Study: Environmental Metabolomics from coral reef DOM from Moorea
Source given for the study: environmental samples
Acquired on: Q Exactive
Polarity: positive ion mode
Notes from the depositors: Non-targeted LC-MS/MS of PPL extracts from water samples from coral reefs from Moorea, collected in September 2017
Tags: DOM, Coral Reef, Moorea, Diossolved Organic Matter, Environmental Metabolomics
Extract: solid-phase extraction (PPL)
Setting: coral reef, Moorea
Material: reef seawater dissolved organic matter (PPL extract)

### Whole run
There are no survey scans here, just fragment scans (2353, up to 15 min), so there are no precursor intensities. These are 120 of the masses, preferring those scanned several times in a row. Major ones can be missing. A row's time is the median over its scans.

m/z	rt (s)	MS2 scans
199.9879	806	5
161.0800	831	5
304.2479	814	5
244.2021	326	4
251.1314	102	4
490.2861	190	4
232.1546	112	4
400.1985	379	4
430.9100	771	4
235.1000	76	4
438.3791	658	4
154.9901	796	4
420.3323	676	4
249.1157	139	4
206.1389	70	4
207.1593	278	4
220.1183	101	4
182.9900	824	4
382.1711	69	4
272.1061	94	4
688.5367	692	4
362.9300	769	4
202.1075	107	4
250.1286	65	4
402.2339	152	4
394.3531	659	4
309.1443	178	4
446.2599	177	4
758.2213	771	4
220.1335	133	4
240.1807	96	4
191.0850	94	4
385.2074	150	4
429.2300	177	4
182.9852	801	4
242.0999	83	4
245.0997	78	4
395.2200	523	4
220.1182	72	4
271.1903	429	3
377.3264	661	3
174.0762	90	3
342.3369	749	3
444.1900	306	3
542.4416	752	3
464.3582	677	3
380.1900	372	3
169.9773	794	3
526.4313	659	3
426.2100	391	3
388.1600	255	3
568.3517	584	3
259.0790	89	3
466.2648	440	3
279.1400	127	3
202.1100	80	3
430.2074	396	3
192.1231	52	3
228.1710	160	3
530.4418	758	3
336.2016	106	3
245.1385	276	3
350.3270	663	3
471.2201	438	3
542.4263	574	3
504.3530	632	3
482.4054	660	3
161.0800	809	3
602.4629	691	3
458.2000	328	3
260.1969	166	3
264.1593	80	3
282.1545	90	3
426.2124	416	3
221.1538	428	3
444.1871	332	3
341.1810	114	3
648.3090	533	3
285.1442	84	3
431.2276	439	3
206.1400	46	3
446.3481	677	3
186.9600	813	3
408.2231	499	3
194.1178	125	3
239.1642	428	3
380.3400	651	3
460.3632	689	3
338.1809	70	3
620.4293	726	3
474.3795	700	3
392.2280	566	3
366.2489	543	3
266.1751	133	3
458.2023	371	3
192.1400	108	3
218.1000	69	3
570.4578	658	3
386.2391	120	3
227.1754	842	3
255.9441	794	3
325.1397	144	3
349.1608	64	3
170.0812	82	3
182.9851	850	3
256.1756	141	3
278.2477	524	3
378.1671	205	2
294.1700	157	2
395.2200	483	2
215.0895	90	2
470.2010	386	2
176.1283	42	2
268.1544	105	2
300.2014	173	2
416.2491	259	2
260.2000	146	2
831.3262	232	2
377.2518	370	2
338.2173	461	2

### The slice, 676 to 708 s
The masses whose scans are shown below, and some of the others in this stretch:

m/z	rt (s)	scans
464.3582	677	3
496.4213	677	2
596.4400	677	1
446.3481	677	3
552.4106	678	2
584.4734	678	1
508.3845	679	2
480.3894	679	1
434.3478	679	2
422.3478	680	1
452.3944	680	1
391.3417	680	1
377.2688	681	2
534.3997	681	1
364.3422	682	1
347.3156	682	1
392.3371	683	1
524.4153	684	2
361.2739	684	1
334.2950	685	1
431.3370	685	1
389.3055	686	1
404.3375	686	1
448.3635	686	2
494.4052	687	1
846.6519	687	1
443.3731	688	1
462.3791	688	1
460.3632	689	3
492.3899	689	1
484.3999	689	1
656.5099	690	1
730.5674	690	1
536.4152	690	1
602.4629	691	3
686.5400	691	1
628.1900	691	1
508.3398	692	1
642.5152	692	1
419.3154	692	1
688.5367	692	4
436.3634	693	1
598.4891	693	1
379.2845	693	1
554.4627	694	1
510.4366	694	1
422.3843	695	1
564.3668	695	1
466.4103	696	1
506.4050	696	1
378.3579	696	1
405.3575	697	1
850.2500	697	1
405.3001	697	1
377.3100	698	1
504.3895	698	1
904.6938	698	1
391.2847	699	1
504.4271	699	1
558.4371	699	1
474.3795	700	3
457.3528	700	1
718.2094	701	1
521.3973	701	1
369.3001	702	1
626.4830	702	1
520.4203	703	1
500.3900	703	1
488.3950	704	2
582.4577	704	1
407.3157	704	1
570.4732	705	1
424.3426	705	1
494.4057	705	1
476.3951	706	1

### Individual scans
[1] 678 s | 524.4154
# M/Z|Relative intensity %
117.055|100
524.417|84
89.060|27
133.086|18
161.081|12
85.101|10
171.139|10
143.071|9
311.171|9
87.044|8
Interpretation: C27H58NO8+; most likely C27H54O8 as [M+NH4]+. No structure assigned. Likely class: Carboxylic acids and derivatives.
Peak formulas, by exact mass:
m/z 85.101 C6H13+
m/z 87.044 C4H7O2+
m/z 117.055 C5H9O3+
m/z 143.071 C7H11O3+
m/z 161.081 C7H13O4+
m/z 171.139 C10H19O2+
m/z 524.417 C27H58NO8+ precursor
Structure candidates for C27H54O8 [M+NH4]+, most likely first:
21% CCCCCCCCCCCCCCOCCOCCOCCOCCOCCOCC(=O)OC (in silico)
79% not listed

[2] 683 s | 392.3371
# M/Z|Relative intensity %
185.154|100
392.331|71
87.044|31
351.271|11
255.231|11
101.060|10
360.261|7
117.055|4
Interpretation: Tentative formulas, best first: C21H46NO5+, score 0.67. Under C21H46NO5+: fragment formulas: 185.154 C11H21O2+, 117.055 C5H9O3+, 101.060 C5H9O2+, 87.044 C4H7O2+. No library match.

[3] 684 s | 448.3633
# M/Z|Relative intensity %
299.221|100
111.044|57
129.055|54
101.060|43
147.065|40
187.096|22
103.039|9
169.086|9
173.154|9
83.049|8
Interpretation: C24H50NO6+; most likely C24H46O6 as [M+NH4]+. No structure assigned.
Peak formulas, by exact mass:
m/z 83.049 C5H7O+
m/z 101.060 C5H9O2+
m/z 103.039 C4H7O3+
m/z 111.044 C6H7O2+
m/z 129.055 C6H9O3+
m/z 147.065 C6H11O4+
m/z 169.086 C9H13O3+
m/z 173.154 C10H21O2+
m/z 187.096 C9H15O4+

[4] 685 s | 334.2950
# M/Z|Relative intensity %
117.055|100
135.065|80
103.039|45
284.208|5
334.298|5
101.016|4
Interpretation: C18H40NO4+; most likely C18H36O4 as [M+NH4]+. No structure assigned.
Peak formulas, by exact mass:
m/z 103.039 C4H7O3+
m/z 117.055 C5H9O3+
m/z 135.065 C5H11O4+
m/z 334.298 C18H40NO4+ precursor
Structure candidates for C18H36O4 [M+NH4]+, most likely first:
42% methyl 2-(2-tridecoxyethoxy)acetate, CCCCCCCCCCCCCOCCOCC(=O)OC
58% not listed

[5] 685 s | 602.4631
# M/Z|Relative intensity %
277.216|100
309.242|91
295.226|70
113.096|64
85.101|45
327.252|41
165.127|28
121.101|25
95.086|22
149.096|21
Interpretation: Best ion formula, uncertain: C33H64NO8+.
Peak formulas, by exact mass:
m/z 85.101 C6H13+
m/z 95.086 C7H11+
m/z 113.096 C7H13O+
m/z 121.101 C9H13+
m/z 149.096 C10H13O+
m/z 165.127 C11H17O+
m/z 277.216 C18H29O2+
m/z 295.226 C18H31O3+
m/z 309.242 C19H33O3+
m/z 327.252 C19H35O4+

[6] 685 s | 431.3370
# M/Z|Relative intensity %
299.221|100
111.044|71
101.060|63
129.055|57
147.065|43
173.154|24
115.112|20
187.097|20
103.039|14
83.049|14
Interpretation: Comes out with scan 3, and together they fit one molecule, C24H46O6, as [M+NH4]+ there and [M+H]+ here. That would make the ion C24H47O6+.
Peak formulas, by exact mass:
m/z 83.049 C5H7O+
m/z 101.060 C5H9O2+
m/z 103.039 C4H7O3+
m/z 111.044 C6H7O2+
m/z 115.112 C7H15O+
m/z 129.055 C6H9O3+
m/z 147.065 C6H11O4+
m/z 173.154 C10H21O2+
m/z 187.097 C9H15O4+
m/z 299.221 C17H31O4+

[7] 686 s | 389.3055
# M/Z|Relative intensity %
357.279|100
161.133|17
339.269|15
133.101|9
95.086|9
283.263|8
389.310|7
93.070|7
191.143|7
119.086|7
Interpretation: Composition C25H41O3+; not identified further.
Peak formulas, by exact mass:
m/z 93.070 C7H9+
m/z 95.086 C7H11+
m/z 119.086 C9H11+
m/z 133.101 C10H13+
m/z 161.133 C12H17+
m/z 191.143 C13H19O+
m/z 283.263 C18H35O2+
m/z 339.269 C24H35O+
m/z 357.279 C24H37O2+ (loss of CH4O)
m/z 389.310 C25H41O3+ precursor

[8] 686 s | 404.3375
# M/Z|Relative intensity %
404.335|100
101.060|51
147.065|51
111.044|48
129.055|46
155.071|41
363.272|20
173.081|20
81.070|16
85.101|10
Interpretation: Fragments with one fitting formula: 173.081 C8H13O4+, 147.065 C6H11O4+, 129.055 C6H9O3+, 111.044 C6H7O2+, 101.060 C5H9O2+, 85.101 C6H13+, 81.070 C6H9+. Tentative formulas, best first: C22H46NO5+, score 0.41. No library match.

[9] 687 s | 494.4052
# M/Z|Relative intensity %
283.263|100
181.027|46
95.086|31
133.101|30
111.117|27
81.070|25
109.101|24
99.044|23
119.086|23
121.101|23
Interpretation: Composition C26H56NO7+; not identified further.
Peak formulas, by exact mass:
m/z 81.070 C6H9+
m/z 95.086 C7H11+
m/z 99.044 C5H7O2+
m/z 109.101 C8H13+
m/z 111.117 C8H15+
m/z 119.086 C9H11+
m/z 121.101 C9H13+
m/z 133.101 C10H13+

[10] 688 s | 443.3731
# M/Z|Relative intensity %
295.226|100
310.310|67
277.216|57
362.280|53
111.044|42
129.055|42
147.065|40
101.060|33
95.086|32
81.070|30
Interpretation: Best ion formula, uncertain: C26H51O5+. This ion alone may not settle the call.
Peak formulas, by exact mass:
m/z 81.070 C6H9+
m/z 95.086 C7H11+
m/z 101.060 C5H9O2+
m/z 111.044 C6H7O2+
m/z 129.055 C6H9O3+
m/z 147.065 C6H11O4+

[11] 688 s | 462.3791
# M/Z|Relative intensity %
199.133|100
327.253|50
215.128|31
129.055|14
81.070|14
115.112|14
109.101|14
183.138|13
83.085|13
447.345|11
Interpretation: C25H52NO6+; most likely C25H48O6 as [M+NH4]+. No structure assigned. Likely class: Fatty Acyls. This scan alone may not settle the call.
Peak formulas, by exact mass:
m/z 81.070 C6H9+
m/z 83.085 C6H11+
m/z 109.101 C8H13+
m/z 115.112 C7H15O+
m/z 129.055 C6H9O3+
m/z 183.138 C11H19O2+
m/z 199.133 C11H19O3+
m/z 215.128 C11H19O4+

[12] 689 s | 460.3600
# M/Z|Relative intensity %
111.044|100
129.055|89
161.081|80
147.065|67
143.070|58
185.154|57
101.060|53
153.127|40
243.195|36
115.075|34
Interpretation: Fragments with one fitting formula: 161.081 C7H13O4+, 153.127 C10H17O+, 147.065 C6H11O4+, 143.070 C7H11O3+, 129.055 C6H9O3+, 115.075 C6H11O2+, 111.044 C6H7O2+, 101.060 C5H9O2+. Formula: undetermined. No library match.

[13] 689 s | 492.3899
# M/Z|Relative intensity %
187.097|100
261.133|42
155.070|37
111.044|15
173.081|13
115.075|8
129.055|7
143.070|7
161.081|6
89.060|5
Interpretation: C26H54NO7+; most likely C26H50O7 as [M+NH4]+. No structure assigned.
Peak formulas, by exact mass:
m/z 111.044 C6H7O2+
m/z 115.075 C6H11O2+
m/z 129.055 C6H9O3+
m/z 143.070 C7H11O3+
m/z 155.070 C8H11O3+
m/z 161.081 C7H13O4+
m/z 173.081 C8H13O4+
m/z 187.097 C9H15O4+
m/z 261.133 C12H21O6+

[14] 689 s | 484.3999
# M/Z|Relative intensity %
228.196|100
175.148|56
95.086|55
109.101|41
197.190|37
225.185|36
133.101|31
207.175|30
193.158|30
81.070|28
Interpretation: Best ion formula, uncertain: C28H54NO5+.
Peak formulas, by exact mass:
m/z 81.070 C6H9+
m/z 95.086 C7H11+
m/z 109.101 C8H13+
m/z 133.101 C10H13+
m/z 175.148 C13H19+
m/z 193.158 C13H21O+
m/z 197.190 C13H25O+
m/z 207.175 C14H23O+
m/z 225.185 C14H25O2+
m/z 228.196 C13H26NO2+

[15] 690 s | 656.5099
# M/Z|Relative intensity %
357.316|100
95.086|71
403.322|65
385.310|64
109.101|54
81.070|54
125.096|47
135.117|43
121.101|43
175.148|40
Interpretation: Best ion formula, uncertain: C37H70NO8+.
Peak formulas, by exact mass:
m/z 81.070 C6H9+
m/z 95.086 C7H11+
m/z 109.101 C8H13+
m/z 121.101 C9H13+
m/z 125.096 C8H13O+
m/z 135.117 C10H15+
m/z 175.148 C13H19+
m/z 357.316 C25H41O+

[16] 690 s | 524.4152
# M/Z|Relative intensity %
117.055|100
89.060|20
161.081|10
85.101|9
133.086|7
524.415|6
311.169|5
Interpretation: C27H58NO8+; most likely C27H54O8 as [M+NH4]+. No structure assigned. Likely class: Carboxylic acids and derivatives.
Peak formulas, by exact mass:
m/z 85.101 C6H13+
m/z 117.055 C5H9O3+
m/z 161.081 C7H13O4+
m/z 311.169 C13H27O8+
m/z 524.415 C27H58NO8+ precursor
Structure candidates for C27H54O8 [M+NH4]+, most likely first:
21% CCCCCCCCCCCCCCOCCOCCOCCOCCOCCOCC(=O)OC (in silico)
79% not listed

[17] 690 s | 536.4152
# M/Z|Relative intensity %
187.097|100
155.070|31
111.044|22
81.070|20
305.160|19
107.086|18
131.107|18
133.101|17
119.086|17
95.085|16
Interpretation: Best ion formula, uncertain: C28H58NO8+. This ion alone may not settle the call.
Peak formulas, by exact mass:
m/z 81.070 C6H9+
m/z 95.085 C7H11+
m/z 107.086 C8H11+
m/z 111.044 C6H7O2+
m/z 119.086 C9H11+
m/z 131.107 C7H15O2+
m/z 133.101 C10H13+
m/z 155.070 C8H11O3+
m/z 187.097 C9H15O4+

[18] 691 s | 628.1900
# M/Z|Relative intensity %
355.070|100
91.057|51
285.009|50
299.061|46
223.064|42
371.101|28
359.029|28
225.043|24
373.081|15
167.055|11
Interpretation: Likely siloxane background ion.

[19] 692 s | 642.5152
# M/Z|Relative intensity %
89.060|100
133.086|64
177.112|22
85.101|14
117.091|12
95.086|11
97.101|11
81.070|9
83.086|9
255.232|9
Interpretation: C33H72NO10+; most likely C33H68O10 as [M+NH4]+. No structure assigned.
Peak formulas, by exact mass:
m/z 81.070 C6H9+
m/z 83.086 C6H11+
m/z 85.101 C6H13+
m/z 89.060 C4H9O2+
m/z 95.086 C7H11+
m/z 97.101 C7H13+
m/z 117.091 C6H13O2+
m/z 133.086 C6H13O3+
m/z 177.112 C8H17O4+
m/z 255.232 C16H31O2+
Structure candidates for C33H68O10 [M+NH4]+, most likely first:
51% CCCCCCCCCCCCCCCOCCOCCOCCOCCOCCOCCOCCOCCOCCO
49% not listed

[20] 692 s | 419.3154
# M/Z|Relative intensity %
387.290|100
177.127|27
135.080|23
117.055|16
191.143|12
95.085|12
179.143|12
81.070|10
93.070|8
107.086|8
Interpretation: Composition C26H43O4+; not identified further.
Peak formulas, by exact mass:
m/z 81.070 C6H9+
m/z 93.070 C7H9+
m/z 95.085 C7H11+
m/z 107.086 C8H11+
m/z 117.055 C5H9O3+
m/z 135.080 C9H11O+
m/z 177.127 C12H17O+
m/z 179.143 C12H19O+
m/z 191.143 C13H19O+
m/z 387.290 C25H39O3+ (loss of CH4O)

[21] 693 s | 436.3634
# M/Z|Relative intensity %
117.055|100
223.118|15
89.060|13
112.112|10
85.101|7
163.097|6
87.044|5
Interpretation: C23H50NO6+; most likely C23H46O6 as [M+NH4]+. No structure assigned.
Peak formulas, by exact mass:
m/z 85.101 C6H13+
m/z 87.044 C4H7O2+
m/z 117.055 C5H9O3+
m/z 163.097 C7H15O4+
m/z 223.118 C9H19O6+
Structure candidates for C23H46O6 [M+NH4]+, most likely first:
20% CCCCCCCCCCCCCCOCCOCCOCCOCC(=O)OC (in silico)
80% not listed

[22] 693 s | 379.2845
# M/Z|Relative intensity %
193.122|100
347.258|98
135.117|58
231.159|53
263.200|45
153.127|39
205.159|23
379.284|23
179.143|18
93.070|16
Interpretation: Composition C23H39O4+; not identified further.
Peak formulas, by exact mass:
m/z 93.070 C7H9+
m/z 135.117 C10H15+
m/z 153.127 C10H17O+
m/z 179.143 C12H19O+
m/z 193.122 C12H17O2+
m/z 205.159 C14H21O+
m/z 231.159 C12H23O4+
m/z 263.200 C17H27O2+
m/z 347.258 C22H35O3+ (loss of CH4O)
m/z 379.284 C23H39O4+ precursor

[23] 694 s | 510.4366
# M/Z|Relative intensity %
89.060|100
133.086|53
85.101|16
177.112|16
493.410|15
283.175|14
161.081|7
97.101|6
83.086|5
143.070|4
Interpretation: C27H60NO7+; most likely C27H56O7 as [M+NH4]+. No structure assigned. Likely class: Organooxygen compounds.
Peak formulas, by exact mass:
m/z 83.086 C6H11+
m/z 85.101 C6H13+
m/z 97.101 C7H13+
m/z 143.070 C7H11O3+
m/z 161.081 C7H13O4+
m/z 283.175 C12H27O7+
m/z 493.410 C27H57O7+ (loss of NH3)
Structure candidates for C27H56O7 [M+NH4]+, most likely first:
50% CCCCCCCCCCCCCCCOCCOCCOCCOCCOCCOCCO
50% not listed

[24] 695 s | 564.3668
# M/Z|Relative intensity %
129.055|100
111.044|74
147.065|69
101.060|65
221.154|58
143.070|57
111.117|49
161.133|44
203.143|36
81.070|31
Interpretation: Tentative formulas, best first: C28H55NO8P+, score 0.58. If right, neutral C28H54NO8P, [M+H]+. Under C28H55NO8P+: peaks explained: 221.154 C14H21O2+, 203.143 C14H19O+, 161.133 C12H17+, 147.065 C6H11O4+, 143.070 C7H11O3+, 129.055 C6H9O3+, 111.117 C8H15+, 111.044 C6H7O2+, 101.060 C5H9O2+, 81.070 C6H9+. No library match.

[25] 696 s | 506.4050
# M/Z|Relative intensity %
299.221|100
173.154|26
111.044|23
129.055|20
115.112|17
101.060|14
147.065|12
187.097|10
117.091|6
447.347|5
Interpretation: C27H56NO7+; most likely C27H52O7 as [M+NH4]+. No structure assigned. This scan alone may not settle the call.
Peak formulas, by exact mass:
m/z 101.060 C5H9O2+
m/z 111.044 C6H7O2+
m/z 115.112 C7H15O+
m/z 117.091 C6H13O2+
m/z 129.055 C6H9O3+
m/z 147.065 C6H11O4+
m/z 173.154 C10H21O2+
m/z 187.097 C9H15O4+

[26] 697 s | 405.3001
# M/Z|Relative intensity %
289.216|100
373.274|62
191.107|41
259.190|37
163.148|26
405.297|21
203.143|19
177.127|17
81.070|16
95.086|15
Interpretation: Composition C25H41O4+; not identified further.
Peak formulas, by exact mass:
m/z 81.070 C6H9+
m/z 95.086 C7H11+
m/z 163.148 C12H19+
m/z 177.127 C12H17O+
m/z 191.107 C12H15O2+
m/z 203.143 C14H19O+
m/z 259.190 C14H27O4+
m/z 289.216 C19H29O2+
m/z 373.274 C24H37O3+ (loss of CH4O)
m/z 405.297 C25H41O4+ precursor

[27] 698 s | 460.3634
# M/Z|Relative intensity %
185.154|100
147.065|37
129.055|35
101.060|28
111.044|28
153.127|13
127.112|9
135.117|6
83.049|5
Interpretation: Composition C25H50NO6+; not identified further. Likely class: Fatty Acyls.
Peak formulas, by exact mass:
m/z 83.049 C5H7O+
m/z 101.060 C5H9O2+
m/z 111.044 C6H7O2+
m/z 127.112 C8H15O+
m/z 129.055 C6H9O3+
m/z 135.117 C10H15+
m/z 147.065 C6H11O4+
m/z 153.127 C10H17O+
m/z 185.154 C11H21O2+

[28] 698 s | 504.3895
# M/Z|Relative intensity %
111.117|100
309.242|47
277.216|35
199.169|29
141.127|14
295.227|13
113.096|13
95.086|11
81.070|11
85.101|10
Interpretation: Best ion formula, uncertain: C27H54NO7+. This ion alone may not settle the call.
Peak formulas, by exact mass:
m/z 81.070 C6H9+
m/z 85.101 C6H13+
m/z 95.086 C7H11+
m/z 111.117 C8H15+
m/z 113.096 C7H13O+
m/z 141.127 C9H17O+
m/z 199.169 C12H23O2+
m/z 277.216 C18H29O2+

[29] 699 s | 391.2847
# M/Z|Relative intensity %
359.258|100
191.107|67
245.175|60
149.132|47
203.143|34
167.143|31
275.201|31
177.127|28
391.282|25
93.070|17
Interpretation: Best ion formula, uncertain: C24H39O4+.
Peak formulas, by exact mass:
m/z 93.070 C7H9+
m/z 149.132 C11H17+
m/z 167.143 C11H19O+
m/z 177.127 C12H17O+
m/z 191.107 C12H15O2+
m/z 203.143 C14H19O+
m/z 245.175 C13H25O4+
m/z 275.201 C18H27O2+
m/z 359.258 C23H35O3+ (loss of CH4O)
m/z 391.282 C24H39O4+ precursor

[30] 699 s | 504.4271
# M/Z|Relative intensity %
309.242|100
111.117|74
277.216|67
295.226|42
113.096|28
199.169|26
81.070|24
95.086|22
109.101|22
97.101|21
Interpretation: Best ion formula, uncertain: C28H58NO6+. This scan alone may not settle the call.
Peak formulas, by exact mass:
m/z 81.070 C6H9+
m/z 95.086 C7H11+
m/z 97.101 C7H13+
m/z 109.101 C8H13+
m/z 111.117 C8H15+
m/z 113.096 C7H13O+
m/z 199.169 C12H23O2+
m/z 277.216 C18H29O2+

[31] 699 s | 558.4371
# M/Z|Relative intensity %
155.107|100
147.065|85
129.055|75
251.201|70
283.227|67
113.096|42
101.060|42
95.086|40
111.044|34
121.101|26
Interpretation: Best ion formula, uncertain: C31H60NO7+. The call may need more than this one scan.
Peak formulas, by exact mass:
m/z 95.086 C7H11+
m/z 101.060 C5H9O2+
m/z 111.044 C6H7O2+
m/z 113.096 C7H13O+
m/z 121.101 C9H13+
m/z 129.055 C6H9O3+
m/z 147.065 C6H11O4+
m/z 155.107 C9H15O2+
m/z 251.201 C16H27O2+
m/z 283.227 C17H31O3+

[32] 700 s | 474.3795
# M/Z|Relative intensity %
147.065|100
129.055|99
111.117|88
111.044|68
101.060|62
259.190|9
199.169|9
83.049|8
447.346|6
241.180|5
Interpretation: Best ion formula, uncertain: C26H52NO6+.
Peak formulas, by exact mass:
m/z 83.049 C5H7O+
m/z 101.060 C5H9O2+
m/z 111.044 C6H7O2+
m/z 111.117 C8H15+
m/z 129.055 C6H9O3+
m/z 147.065 C6H11O4+
m/z 199.169 C12H23O2+
m/z 241.180 C14H25O3+
m/z 259.190 C14H27O4+

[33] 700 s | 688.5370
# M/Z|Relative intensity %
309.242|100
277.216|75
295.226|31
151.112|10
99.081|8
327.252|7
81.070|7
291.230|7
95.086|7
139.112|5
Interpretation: Fragments with one fitting formula: 151.112 C10H15O+, 139.112 C9H15O+, 99.081 C6H11O+, 95.086 C7H11+, 81.070 C6H9+. Tentative formulas, best first: C38H74NO9+, score 0.47. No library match.

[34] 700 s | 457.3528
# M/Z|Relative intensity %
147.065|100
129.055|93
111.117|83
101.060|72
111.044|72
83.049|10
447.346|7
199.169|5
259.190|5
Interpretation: C26H49O6+; most likely C26H48O6 as [M+H]+. No structure assigned. Likely class: Fatty Acyls.
Peak formulas, by exact mass:
m/z 83.049 C5H7O+
m/z 101.060 C5H9O2+
m/z 111.044 C6H7O2+
m/z 111.117 C8H15+
m/z 129.055 C6H9O3+
m/z 147.065 C6H11O4+
m/z 199.169 C12H23O2+
m/z 259.190 C14H27O4+

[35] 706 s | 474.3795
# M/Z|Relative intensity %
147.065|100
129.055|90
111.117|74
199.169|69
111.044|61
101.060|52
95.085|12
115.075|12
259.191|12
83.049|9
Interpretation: Appears at about the same time as scan 34, and the two masses fit one molecule, C26H48O6, as [M+H]+ there and [M+NH4]+ here. The ion is then C26H52NO6+.
Peak formulas, by exact mass:
m/z 83.049 C5H7O+
m/z 95.085 C7H11+
m/z 101.060 C5H9O2+
m/z 111.044 C6H7O2+
m/z 111.117 C8H15+
m/z 115.075 C6H11O2+
m/z 129.055 C6H9O3+
m/z 147.065 C6H11O4+
m/z 199.169 C12H23O2+
m/z 259.191 C14H27O4+

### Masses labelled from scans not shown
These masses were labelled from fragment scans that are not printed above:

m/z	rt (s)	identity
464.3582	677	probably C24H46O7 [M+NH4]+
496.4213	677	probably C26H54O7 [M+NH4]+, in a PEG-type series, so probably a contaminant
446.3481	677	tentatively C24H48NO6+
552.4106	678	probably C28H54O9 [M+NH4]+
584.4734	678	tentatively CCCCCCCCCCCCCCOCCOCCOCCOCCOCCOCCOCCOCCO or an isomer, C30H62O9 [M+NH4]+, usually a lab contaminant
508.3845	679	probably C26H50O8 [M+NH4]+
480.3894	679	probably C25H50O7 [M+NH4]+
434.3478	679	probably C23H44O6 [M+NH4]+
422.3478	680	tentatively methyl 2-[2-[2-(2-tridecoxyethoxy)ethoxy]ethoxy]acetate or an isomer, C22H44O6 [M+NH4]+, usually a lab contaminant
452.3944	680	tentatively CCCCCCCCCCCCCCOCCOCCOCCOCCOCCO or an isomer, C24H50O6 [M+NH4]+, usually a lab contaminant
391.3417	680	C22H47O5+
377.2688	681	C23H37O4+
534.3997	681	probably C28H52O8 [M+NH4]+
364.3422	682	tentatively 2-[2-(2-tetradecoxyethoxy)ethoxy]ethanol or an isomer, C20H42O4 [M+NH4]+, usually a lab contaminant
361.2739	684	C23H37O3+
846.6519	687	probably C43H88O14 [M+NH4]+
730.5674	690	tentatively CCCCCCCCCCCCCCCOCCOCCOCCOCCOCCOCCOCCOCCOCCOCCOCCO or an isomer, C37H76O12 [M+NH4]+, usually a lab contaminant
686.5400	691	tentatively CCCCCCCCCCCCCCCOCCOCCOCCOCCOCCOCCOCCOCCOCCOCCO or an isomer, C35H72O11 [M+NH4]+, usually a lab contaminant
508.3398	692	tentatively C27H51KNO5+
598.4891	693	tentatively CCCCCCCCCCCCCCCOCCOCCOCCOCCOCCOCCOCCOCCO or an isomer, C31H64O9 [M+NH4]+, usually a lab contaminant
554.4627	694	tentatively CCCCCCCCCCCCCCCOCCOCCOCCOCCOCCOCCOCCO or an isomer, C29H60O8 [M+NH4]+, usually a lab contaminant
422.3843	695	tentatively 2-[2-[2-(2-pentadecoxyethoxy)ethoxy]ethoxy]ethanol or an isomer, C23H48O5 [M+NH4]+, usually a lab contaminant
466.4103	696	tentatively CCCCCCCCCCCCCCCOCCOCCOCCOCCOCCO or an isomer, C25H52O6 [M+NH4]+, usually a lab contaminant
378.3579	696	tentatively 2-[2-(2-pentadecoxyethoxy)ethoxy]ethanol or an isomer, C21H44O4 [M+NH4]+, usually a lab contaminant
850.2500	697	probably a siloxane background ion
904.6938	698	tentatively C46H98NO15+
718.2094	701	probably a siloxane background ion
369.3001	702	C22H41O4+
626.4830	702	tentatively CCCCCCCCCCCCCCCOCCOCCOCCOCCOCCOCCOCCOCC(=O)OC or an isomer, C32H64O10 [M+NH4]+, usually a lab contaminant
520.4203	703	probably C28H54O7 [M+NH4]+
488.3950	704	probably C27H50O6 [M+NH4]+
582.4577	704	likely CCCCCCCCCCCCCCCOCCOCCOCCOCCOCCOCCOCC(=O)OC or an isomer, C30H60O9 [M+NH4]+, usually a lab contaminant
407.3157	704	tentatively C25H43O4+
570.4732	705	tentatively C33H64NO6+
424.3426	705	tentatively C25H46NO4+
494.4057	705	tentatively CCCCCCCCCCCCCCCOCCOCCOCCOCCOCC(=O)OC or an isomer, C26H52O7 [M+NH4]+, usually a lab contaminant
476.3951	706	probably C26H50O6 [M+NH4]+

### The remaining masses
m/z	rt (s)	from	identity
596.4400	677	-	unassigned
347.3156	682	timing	probably [M+H]+ of the molecule that gives 364.3422 (tentatively 2-[2-(2-tetradecoxyethoxy)ethoxy]ethanol or an isomer), usually a lab contaminant
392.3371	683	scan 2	unassigned
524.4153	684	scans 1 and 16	probably C27H54O8 [M+NH4]+
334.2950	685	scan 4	probably C18H36O4 [M+NH4]+, in a PEG-type series, so probably a contaminant
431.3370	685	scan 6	probably C24H46O6 [M+H]+
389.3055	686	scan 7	C25H41O3+
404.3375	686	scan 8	unassigned
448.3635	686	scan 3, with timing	probably [M+NH4]+ of the molecule that gives 431.3370 (C24H46O6)
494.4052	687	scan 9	C26H56NO7+
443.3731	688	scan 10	tentatively C26H51O5+
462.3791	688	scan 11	probably C25H48O6 [M+NH4]+
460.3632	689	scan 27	C25H50NO6+
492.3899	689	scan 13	probably C26H50O7 [M+NH4]+
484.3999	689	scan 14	tentatively C28H54NO5+
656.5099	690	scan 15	tentatively C37H70NO8+
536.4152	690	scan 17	tentatively C28H58NO8+
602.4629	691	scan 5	tentatively C33H64NO8+
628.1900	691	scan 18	probably a siloxane background ion
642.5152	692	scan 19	probably C33H68O10 [M+NH4]+, in a PEG-type series, so probably a contaminant
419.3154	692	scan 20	C26H43O4+
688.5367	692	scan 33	unassigned
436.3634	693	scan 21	probably C23H46O6 [M+NH4]+
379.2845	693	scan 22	C23H39O4+
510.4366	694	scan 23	probably C27H56O7 [M+NH4]+, in a PEG-type series, so probably a contaminant
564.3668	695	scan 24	unassigned
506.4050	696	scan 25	probably C27H52O7 [M+NH4]+
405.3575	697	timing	probably [M+H]+ of the molecule that gives 422.3843 (C23H48O5), usually a lab contaminant
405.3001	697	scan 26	C25H41O4+
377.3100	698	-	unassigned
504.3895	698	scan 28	tentatively C27H54NO7+
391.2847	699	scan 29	tentatively C24H39O4+
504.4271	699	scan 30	tentatively C28H58NO6+
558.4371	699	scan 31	tentatively C31H60NO7+
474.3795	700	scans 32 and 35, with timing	probably [M+NH4]+ of the molecule that gives 457.3528 (C26H48O6)
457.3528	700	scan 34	probably C26H48O6 [M+H]+
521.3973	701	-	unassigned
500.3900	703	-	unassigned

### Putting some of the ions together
- At 682 s, 2 masses probably come from one molecule, tentatively 2-[2-(2-tetradecoxyethoxy)ethoxy]ethanol or an isomer (C20H42O4), usually a lab contaminant: 364.3422 [M+NH4]+ and 347.3156 [M+H]+.
- At 685 s, 2 masses probably come from one molecule, C24H46O6: 431.3370 [M+H]+ and 448.3635 [M+NH4]+.
- At 695 s, 2 masses probably come from one molecule, tentatively 2-[2-[2-(2-pentadecoxyethoxy)ethoxy]ethoxy]ethanol or an isomer (C23H48O5), usually a lab contaminant: 422.3843 [M+NH4]+ and 405.3575 [M+H]+.
- At 700 s, 2 masses probably come from one molecule, C26H48O6: 457.3528 [M+H]+ and 474.3795 [M+NH4]+.